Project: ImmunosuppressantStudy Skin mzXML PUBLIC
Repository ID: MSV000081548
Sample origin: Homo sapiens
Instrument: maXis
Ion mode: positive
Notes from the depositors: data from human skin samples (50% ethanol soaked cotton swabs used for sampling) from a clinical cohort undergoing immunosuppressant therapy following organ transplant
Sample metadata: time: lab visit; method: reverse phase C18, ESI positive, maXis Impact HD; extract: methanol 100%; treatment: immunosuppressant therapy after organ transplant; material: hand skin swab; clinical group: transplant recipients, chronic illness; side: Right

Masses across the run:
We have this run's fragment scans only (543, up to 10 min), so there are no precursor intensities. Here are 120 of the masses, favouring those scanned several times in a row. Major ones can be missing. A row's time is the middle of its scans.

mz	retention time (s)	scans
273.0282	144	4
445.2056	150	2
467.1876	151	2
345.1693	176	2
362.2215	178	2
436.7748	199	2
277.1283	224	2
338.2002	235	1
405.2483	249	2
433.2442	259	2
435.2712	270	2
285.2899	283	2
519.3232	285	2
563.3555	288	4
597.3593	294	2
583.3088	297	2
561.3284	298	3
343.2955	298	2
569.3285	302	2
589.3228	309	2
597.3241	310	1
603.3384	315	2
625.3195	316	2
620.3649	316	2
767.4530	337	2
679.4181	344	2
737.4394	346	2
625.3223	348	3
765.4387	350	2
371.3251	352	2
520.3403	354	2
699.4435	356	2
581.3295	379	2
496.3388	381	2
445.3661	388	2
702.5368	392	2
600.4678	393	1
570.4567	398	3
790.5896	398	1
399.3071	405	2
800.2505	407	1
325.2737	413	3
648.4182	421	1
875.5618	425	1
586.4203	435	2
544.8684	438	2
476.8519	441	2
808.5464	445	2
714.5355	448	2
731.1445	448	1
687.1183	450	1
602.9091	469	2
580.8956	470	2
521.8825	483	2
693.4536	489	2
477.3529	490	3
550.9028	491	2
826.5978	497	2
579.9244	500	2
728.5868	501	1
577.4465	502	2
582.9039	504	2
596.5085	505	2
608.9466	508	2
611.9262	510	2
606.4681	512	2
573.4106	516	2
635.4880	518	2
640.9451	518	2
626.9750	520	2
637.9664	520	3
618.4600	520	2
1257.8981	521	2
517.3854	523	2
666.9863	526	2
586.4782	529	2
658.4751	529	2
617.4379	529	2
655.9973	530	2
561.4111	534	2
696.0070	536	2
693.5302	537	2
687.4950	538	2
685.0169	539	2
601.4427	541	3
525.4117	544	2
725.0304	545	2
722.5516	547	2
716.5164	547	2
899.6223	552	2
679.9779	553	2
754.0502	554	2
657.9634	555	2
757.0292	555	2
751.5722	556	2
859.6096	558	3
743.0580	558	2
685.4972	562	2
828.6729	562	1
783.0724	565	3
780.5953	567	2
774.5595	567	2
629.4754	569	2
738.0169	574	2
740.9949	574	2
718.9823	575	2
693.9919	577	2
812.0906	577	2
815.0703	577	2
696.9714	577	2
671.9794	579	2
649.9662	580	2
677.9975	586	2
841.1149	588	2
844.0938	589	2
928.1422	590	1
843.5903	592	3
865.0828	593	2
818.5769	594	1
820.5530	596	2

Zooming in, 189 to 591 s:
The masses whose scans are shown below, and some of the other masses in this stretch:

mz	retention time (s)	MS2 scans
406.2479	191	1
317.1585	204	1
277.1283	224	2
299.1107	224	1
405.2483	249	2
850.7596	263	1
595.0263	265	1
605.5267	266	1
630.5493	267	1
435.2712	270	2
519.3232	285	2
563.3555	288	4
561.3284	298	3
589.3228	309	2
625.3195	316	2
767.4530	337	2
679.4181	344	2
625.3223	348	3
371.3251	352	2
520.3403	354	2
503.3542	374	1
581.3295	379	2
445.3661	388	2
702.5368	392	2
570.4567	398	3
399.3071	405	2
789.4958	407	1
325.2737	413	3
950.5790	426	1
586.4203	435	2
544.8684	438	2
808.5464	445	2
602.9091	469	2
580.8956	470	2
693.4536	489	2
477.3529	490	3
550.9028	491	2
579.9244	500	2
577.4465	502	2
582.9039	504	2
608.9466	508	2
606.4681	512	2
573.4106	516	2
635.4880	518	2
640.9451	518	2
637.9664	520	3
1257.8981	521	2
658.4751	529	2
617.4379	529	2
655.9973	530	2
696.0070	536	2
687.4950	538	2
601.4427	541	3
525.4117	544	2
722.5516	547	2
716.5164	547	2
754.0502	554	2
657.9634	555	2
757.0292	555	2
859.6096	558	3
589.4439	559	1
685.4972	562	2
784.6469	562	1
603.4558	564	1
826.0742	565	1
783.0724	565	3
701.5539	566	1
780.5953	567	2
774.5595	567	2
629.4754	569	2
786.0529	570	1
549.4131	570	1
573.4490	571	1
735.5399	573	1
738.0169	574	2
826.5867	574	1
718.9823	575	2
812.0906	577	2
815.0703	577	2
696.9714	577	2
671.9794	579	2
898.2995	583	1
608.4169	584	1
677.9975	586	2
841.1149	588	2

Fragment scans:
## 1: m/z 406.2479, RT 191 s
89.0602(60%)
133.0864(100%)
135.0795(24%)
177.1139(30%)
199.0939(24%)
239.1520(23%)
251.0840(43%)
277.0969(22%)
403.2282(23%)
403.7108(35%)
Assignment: Small ions: 133.0864 C6H13O3+, 89.0602 C4H9O2+. Commonly read as 133.0864 (polyethylene glycol unit), 89.0602 (polyethylene glycol unit), though other structures fit. No confident formula. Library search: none.

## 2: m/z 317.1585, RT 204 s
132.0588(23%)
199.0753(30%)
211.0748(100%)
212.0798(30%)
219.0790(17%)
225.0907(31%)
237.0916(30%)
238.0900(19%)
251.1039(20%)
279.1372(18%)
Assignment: No confident formula. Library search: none.

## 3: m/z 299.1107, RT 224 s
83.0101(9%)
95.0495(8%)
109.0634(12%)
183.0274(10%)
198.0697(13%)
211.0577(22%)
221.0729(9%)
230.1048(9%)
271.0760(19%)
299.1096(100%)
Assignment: Composition C12H20NaO7+; not identified further. This ion alone may not settle the call.

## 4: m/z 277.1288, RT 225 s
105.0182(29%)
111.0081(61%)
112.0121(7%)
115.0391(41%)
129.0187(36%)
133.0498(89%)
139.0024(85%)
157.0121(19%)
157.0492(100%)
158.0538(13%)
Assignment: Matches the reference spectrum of Triethyl citrate. Formula C12H20O7, ion [M+H]+, structure CCOC(=O)CC(O)(CC(=O)OCC)C(=O)OCC.
Peaks: 105.0182 C3H5O4+ (C9H16O3 lost); 111.0081 C5H3O3+; 115.0391 C5H7O3+ (C7H14O4 lost); 129.0187 C5H5O4+ (C7H16O3 lost); 133.0498 C5H9O4+ (C7H12O3 lost); 157.0492 C7H9O4+ (C5H12O3 lost)

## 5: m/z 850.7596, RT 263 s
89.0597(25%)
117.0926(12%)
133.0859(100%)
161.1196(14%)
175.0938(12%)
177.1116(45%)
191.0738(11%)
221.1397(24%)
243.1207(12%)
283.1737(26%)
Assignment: Small ions: 89.0597 C4H9O2+. Commonly read as 89.0597 (polyethylene glycol unit), though other structures fit. No confident formula. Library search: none.

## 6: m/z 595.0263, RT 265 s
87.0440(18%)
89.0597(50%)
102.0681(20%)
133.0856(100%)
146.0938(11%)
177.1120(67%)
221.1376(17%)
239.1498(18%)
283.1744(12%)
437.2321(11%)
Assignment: Small ions: 89.0597 C4H9O2+, 87.0440 C4H7O2+. Commonly read as 89.0597 (polyethylene glycol unit), though other structures fit. No confident formula. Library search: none.

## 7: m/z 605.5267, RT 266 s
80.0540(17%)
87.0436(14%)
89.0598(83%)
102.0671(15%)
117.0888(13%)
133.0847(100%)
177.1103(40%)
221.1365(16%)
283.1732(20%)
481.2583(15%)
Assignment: Small ions: 89.0598 C4H9O2+, 87.0436 C4H7O2+. Commonly read as 89.0598 (polyethylene glycol unit), though other structures fit. No confident formula. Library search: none.

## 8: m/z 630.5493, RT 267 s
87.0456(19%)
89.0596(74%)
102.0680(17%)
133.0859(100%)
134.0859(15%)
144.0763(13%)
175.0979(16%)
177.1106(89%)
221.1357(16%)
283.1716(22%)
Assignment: Small ions: 144.0763 C5H10N3O2+, 89.0596 C4H9O2+. Commonly read as 89.0596 (polyethylene glycol unit), though other structures fit. No confident formula. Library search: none.

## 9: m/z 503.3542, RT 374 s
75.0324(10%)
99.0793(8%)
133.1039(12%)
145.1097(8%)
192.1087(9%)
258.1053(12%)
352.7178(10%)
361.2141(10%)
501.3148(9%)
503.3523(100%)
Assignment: Ion formula probably C25H52NaO8+. This ion alone may not settle the call.

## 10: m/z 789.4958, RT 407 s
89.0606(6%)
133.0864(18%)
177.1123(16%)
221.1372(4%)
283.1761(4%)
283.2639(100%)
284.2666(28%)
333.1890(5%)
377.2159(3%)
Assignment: Small ions: 133.0864 C6H13O3+, 89.0606 C4H9O2+. Commonly read as 133.0864 (polyethylene glycol unit), though other structures fit. No confident formula. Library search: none.

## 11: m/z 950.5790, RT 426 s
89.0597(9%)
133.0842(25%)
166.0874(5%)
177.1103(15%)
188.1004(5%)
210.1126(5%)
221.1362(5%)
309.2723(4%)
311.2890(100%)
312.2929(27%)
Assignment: Small ions: 166.0874 C9H12NO2+, 89.0597 C4H9O2+. No confident formula. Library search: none.

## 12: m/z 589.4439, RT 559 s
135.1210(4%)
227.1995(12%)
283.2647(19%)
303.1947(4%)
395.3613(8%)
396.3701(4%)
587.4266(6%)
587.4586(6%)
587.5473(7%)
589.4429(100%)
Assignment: Ion formula probably C36H61O6+. This scan alone may not settle the call.

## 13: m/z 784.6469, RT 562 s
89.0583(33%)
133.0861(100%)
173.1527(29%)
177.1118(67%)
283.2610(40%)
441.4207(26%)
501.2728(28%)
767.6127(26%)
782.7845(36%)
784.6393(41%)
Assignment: Ion formula probably C42H90NO11+. This scan alone may not settle the call.

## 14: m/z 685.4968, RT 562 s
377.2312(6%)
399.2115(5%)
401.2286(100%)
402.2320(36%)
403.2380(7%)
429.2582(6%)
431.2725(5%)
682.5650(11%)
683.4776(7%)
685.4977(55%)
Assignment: Ion formula probably C40H70NaO7+.
Peaks: 401.2286 C22H34NaO5+; 685.4977 C40H70NaO7+ precursor

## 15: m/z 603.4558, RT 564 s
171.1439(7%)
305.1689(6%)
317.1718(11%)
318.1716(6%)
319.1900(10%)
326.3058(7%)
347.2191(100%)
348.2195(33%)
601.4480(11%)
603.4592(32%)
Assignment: Ion formula probably C35H64NaO6+. This scan alone may not settle the call.
Peaks: 317.1718 C17H26NaO4+; 347.2191 C19H32NaO4+; 603.4592 C35H64NaO6+ precursor

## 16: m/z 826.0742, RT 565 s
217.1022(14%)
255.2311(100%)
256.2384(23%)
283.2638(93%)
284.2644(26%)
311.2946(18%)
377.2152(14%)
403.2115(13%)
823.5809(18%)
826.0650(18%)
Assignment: No confident formula. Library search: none.

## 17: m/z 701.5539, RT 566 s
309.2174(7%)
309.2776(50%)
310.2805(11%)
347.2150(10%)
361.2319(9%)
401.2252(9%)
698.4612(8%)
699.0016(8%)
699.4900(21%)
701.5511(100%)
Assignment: Ion formula probably C38H78NaO9+. This ion alone may not settle the call.

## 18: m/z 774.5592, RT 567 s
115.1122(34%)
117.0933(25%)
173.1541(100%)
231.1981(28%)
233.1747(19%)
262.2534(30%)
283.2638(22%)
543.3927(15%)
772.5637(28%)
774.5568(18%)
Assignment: Small ions: 173.1541 C10H21O2+, 115.1122 C7H15O+. No confident formula. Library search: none.

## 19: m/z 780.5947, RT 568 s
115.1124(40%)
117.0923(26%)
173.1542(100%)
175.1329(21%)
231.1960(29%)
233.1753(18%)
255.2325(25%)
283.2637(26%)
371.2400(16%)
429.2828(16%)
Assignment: Small ions: 173.1542 C10H21O2+, 115.1124 C7H15O+. No confident formula. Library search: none.

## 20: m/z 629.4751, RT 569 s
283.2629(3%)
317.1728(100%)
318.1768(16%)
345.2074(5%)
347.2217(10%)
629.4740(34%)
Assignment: Ion formula probably C37H66NaO6+. This ion alone may not settle the call.
Peaks: 345.2074 C21H29O4+; 629.4740 C37H66NaO6+ precursor

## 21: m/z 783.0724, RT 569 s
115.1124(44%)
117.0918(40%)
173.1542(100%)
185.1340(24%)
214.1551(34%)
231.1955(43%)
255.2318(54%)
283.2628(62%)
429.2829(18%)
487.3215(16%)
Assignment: Small ions: 173.1542 C10H21O2+, 117.0918 C6H13O2+, 115.1124 C7H15O+. No confident formula. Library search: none.

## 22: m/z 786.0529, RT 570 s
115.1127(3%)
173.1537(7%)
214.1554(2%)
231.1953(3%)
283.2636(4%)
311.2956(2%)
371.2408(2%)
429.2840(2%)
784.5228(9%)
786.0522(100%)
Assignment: Small ions: 115.1127 C7H15O+. No confident formula. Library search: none.

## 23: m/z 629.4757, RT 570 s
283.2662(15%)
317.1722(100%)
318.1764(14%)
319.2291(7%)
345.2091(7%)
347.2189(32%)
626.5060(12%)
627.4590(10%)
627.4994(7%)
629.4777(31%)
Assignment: Ion formula probably C37H66NaO6+. This ion alone may not settle the call.
Peaks: 317.1722 C17H26NaO4+; 347.2189 C19H32NaO4+; 629.4777 C37H66NaO6+ precursor

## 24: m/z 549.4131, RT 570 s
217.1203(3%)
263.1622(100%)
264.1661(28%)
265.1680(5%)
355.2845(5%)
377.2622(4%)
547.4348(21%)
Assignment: C31H58NaO6+; most likely C31H58O6 as [M+Na]+. No structure assigned.
Peaks: 263.1622 C14H24NaO3+; 355.2845 C21H39O4+ (C10H19NaO2 lost)

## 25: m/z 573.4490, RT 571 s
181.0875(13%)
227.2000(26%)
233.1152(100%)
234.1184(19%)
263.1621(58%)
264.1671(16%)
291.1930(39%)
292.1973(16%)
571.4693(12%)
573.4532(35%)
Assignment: No confident formula. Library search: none.

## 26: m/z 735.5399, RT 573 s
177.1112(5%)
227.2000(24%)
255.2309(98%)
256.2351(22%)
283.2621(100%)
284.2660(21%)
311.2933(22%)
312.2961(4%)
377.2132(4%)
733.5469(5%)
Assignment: Tentative formulas, best first: C43H75O9+, score 0.49. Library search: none.

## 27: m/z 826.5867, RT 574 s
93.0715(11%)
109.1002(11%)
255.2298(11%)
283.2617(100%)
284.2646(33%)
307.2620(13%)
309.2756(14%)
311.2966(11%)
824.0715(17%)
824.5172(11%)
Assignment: No confident formula. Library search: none.

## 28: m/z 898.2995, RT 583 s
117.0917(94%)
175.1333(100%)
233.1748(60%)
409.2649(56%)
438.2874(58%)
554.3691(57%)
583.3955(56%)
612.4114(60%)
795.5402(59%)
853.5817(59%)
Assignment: Small ions: 117.0917 C6H13O2+. No confident formula. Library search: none.

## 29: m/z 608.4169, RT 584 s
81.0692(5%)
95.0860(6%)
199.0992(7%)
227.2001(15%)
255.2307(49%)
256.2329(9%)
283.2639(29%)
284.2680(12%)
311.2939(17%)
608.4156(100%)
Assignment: Small ions: 95.0860 C7H11+, 81.0692 C6H9+. No confident formula. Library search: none.

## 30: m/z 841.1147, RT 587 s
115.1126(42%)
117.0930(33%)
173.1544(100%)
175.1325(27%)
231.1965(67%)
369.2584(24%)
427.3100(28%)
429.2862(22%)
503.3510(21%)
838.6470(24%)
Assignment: Small ions: 173.1544 C10H21O2+, 115.1126 C7H15O+. No confident formula. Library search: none.

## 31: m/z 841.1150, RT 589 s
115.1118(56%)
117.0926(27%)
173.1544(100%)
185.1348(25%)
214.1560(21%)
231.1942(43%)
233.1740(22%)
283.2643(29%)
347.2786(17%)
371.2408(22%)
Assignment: Small ions: 173.1544 C10H21O2+. No confident formula. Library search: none.

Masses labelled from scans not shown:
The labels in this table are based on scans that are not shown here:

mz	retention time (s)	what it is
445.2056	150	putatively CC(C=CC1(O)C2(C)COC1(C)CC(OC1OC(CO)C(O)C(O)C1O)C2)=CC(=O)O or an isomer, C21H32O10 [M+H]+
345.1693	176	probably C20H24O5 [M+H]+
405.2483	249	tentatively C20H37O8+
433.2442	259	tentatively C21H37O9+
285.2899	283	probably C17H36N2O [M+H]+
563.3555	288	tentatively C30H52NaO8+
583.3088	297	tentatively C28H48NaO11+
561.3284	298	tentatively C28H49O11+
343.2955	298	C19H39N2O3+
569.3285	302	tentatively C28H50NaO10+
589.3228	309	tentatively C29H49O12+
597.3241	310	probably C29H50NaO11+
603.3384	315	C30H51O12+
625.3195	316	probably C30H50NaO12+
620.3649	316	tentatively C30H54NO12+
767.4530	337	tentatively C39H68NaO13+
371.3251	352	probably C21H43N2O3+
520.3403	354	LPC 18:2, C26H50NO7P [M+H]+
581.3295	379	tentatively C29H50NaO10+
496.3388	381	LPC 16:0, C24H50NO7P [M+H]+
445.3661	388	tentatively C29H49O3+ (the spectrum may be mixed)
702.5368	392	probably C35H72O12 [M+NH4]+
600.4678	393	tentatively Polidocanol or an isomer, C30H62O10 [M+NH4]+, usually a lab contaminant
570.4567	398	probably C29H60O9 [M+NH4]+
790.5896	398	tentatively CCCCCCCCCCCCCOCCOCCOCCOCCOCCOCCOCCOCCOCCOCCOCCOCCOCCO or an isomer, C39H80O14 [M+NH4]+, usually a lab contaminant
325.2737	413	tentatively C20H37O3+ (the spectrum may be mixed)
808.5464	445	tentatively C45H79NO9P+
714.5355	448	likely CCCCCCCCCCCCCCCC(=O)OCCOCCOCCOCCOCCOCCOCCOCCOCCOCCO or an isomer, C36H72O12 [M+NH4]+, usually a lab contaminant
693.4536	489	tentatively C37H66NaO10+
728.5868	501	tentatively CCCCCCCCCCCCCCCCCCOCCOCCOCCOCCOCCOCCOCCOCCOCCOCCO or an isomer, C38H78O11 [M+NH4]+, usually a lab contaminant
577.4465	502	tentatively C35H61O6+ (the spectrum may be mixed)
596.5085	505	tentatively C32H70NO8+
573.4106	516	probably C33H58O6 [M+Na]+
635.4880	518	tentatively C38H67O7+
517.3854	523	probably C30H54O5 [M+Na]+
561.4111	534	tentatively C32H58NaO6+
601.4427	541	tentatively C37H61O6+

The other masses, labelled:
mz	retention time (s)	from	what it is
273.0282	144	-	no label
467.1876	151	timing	probably [M+Na]+ of the molecule that gives 445.2056 (C21H32O10)
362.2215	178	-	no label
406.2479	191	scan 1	no label
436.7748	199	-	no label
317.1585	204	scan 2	no label
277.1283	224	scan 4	putatively Triethyl citrate, C12H20O7 [M+H]+, usually a lab contaminant
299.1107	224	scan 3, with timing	probably [M+Na]+ of the molecule that gives 277.1283 (putatively Triethyl citrate), usually a lab contaminant
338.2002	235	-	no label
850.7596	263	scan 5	no label
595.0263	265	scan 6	no label
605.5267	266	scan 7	no label
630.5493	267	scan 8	no label
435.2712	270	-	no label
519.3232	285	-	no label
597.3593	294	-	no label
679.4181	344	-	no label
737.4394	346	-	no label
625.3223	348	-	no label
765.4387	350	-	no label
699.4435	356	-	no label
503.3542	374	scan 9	tentatively C25H52NaO8+
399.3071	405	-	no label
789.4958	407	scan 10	no label
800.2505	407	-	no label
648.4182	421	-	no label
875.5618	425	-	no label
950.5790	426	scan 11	no label
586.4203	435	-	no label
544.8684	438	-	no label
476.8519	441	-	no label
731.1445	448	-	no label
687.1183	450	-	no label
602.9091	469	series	probably an ethoxylated polymer, one of a series with steps of C2H4O
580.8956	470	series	probably an ethoxylated polymer, one of a series with steps of C2H4O
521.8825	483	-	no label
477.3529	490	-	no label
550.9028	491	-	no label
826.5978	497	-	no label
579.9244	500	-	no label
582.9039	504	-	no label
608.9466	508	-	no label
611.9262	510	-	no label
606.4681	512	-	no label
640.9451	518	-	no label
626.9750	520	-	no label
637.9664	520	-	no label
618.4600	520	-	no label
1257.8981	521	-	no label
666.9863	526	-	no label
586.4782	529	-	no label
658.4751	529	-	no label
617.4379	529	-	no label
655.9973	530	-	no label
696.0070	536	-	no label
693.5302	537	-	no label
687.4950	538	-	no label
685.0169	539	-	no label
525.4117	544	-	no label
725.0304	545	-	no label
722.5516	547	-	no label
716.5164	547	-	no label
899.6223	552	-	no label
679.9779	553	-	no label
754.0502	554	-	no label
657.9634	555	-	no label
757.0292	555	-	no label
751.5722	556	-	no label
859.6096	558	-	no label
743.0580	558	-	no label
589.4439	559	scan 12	tentatively C36H61O6+
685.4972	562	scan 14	tentatively C40H70NaO7+
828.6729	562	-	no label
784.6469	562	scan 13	tentatively C42H90NO11+
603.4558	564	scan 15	tentatively C35H64NaO6+
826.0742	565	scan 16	no label
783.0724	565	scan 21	no label
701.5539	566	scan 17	tentatively C38H78NaO9+
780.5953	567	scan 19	no label
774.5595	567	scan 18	no label
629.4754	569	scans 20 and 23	tentatively C37H66NaO6+
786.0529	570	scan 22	no label
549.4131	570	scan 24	probably C31H58O6 [M+Na]+
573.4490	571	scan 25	no label
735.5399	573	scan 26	no label
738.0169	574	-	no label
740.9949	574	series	probably an ethoxylated polymer, one of a series with steps of C2H4O
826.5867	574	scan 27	no label
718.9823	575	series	probably an ethoxylated polymer, one of a series with steps of C2H4O
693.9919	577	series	probably an ethoxylated polymer, one of a series with steps of C2H4O
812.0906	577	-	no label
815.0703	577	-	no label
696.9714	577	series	probably an ethoxylated polymer, one of a series with steps of C2H4O
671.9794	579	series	probably an ethoxylated polymer, one of a series with steps of C2H4O
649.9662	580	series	probably an ethoxylated polymer, one of a series with steps of C2H4O
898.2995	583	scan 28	no label
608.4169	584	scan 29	no label
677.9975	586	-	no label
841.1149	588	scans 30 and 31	no label
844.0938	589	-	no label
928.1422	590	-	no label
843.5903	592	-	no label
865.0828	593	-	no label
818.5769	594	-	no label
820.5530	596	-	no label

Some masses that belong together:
- At 150 s, 2 masses probably come from one molecule, putatively CC(C=CC1(O)C2(C)COC1(C)CC(OC1OC(CO)C(O)C(O)C1O)C2)=CC(=O)O or an isomer (C21H32O10): 445.2056 [M+H]+ and 467.1876 [M+Na]+.
- At 224 s, 2 masses probably come from one molecule, putatively Triethyl citrate (C12H20O7), usually a lab contaminant: 277.1283 [M+H]+ and 299.1107 [M+Na]+.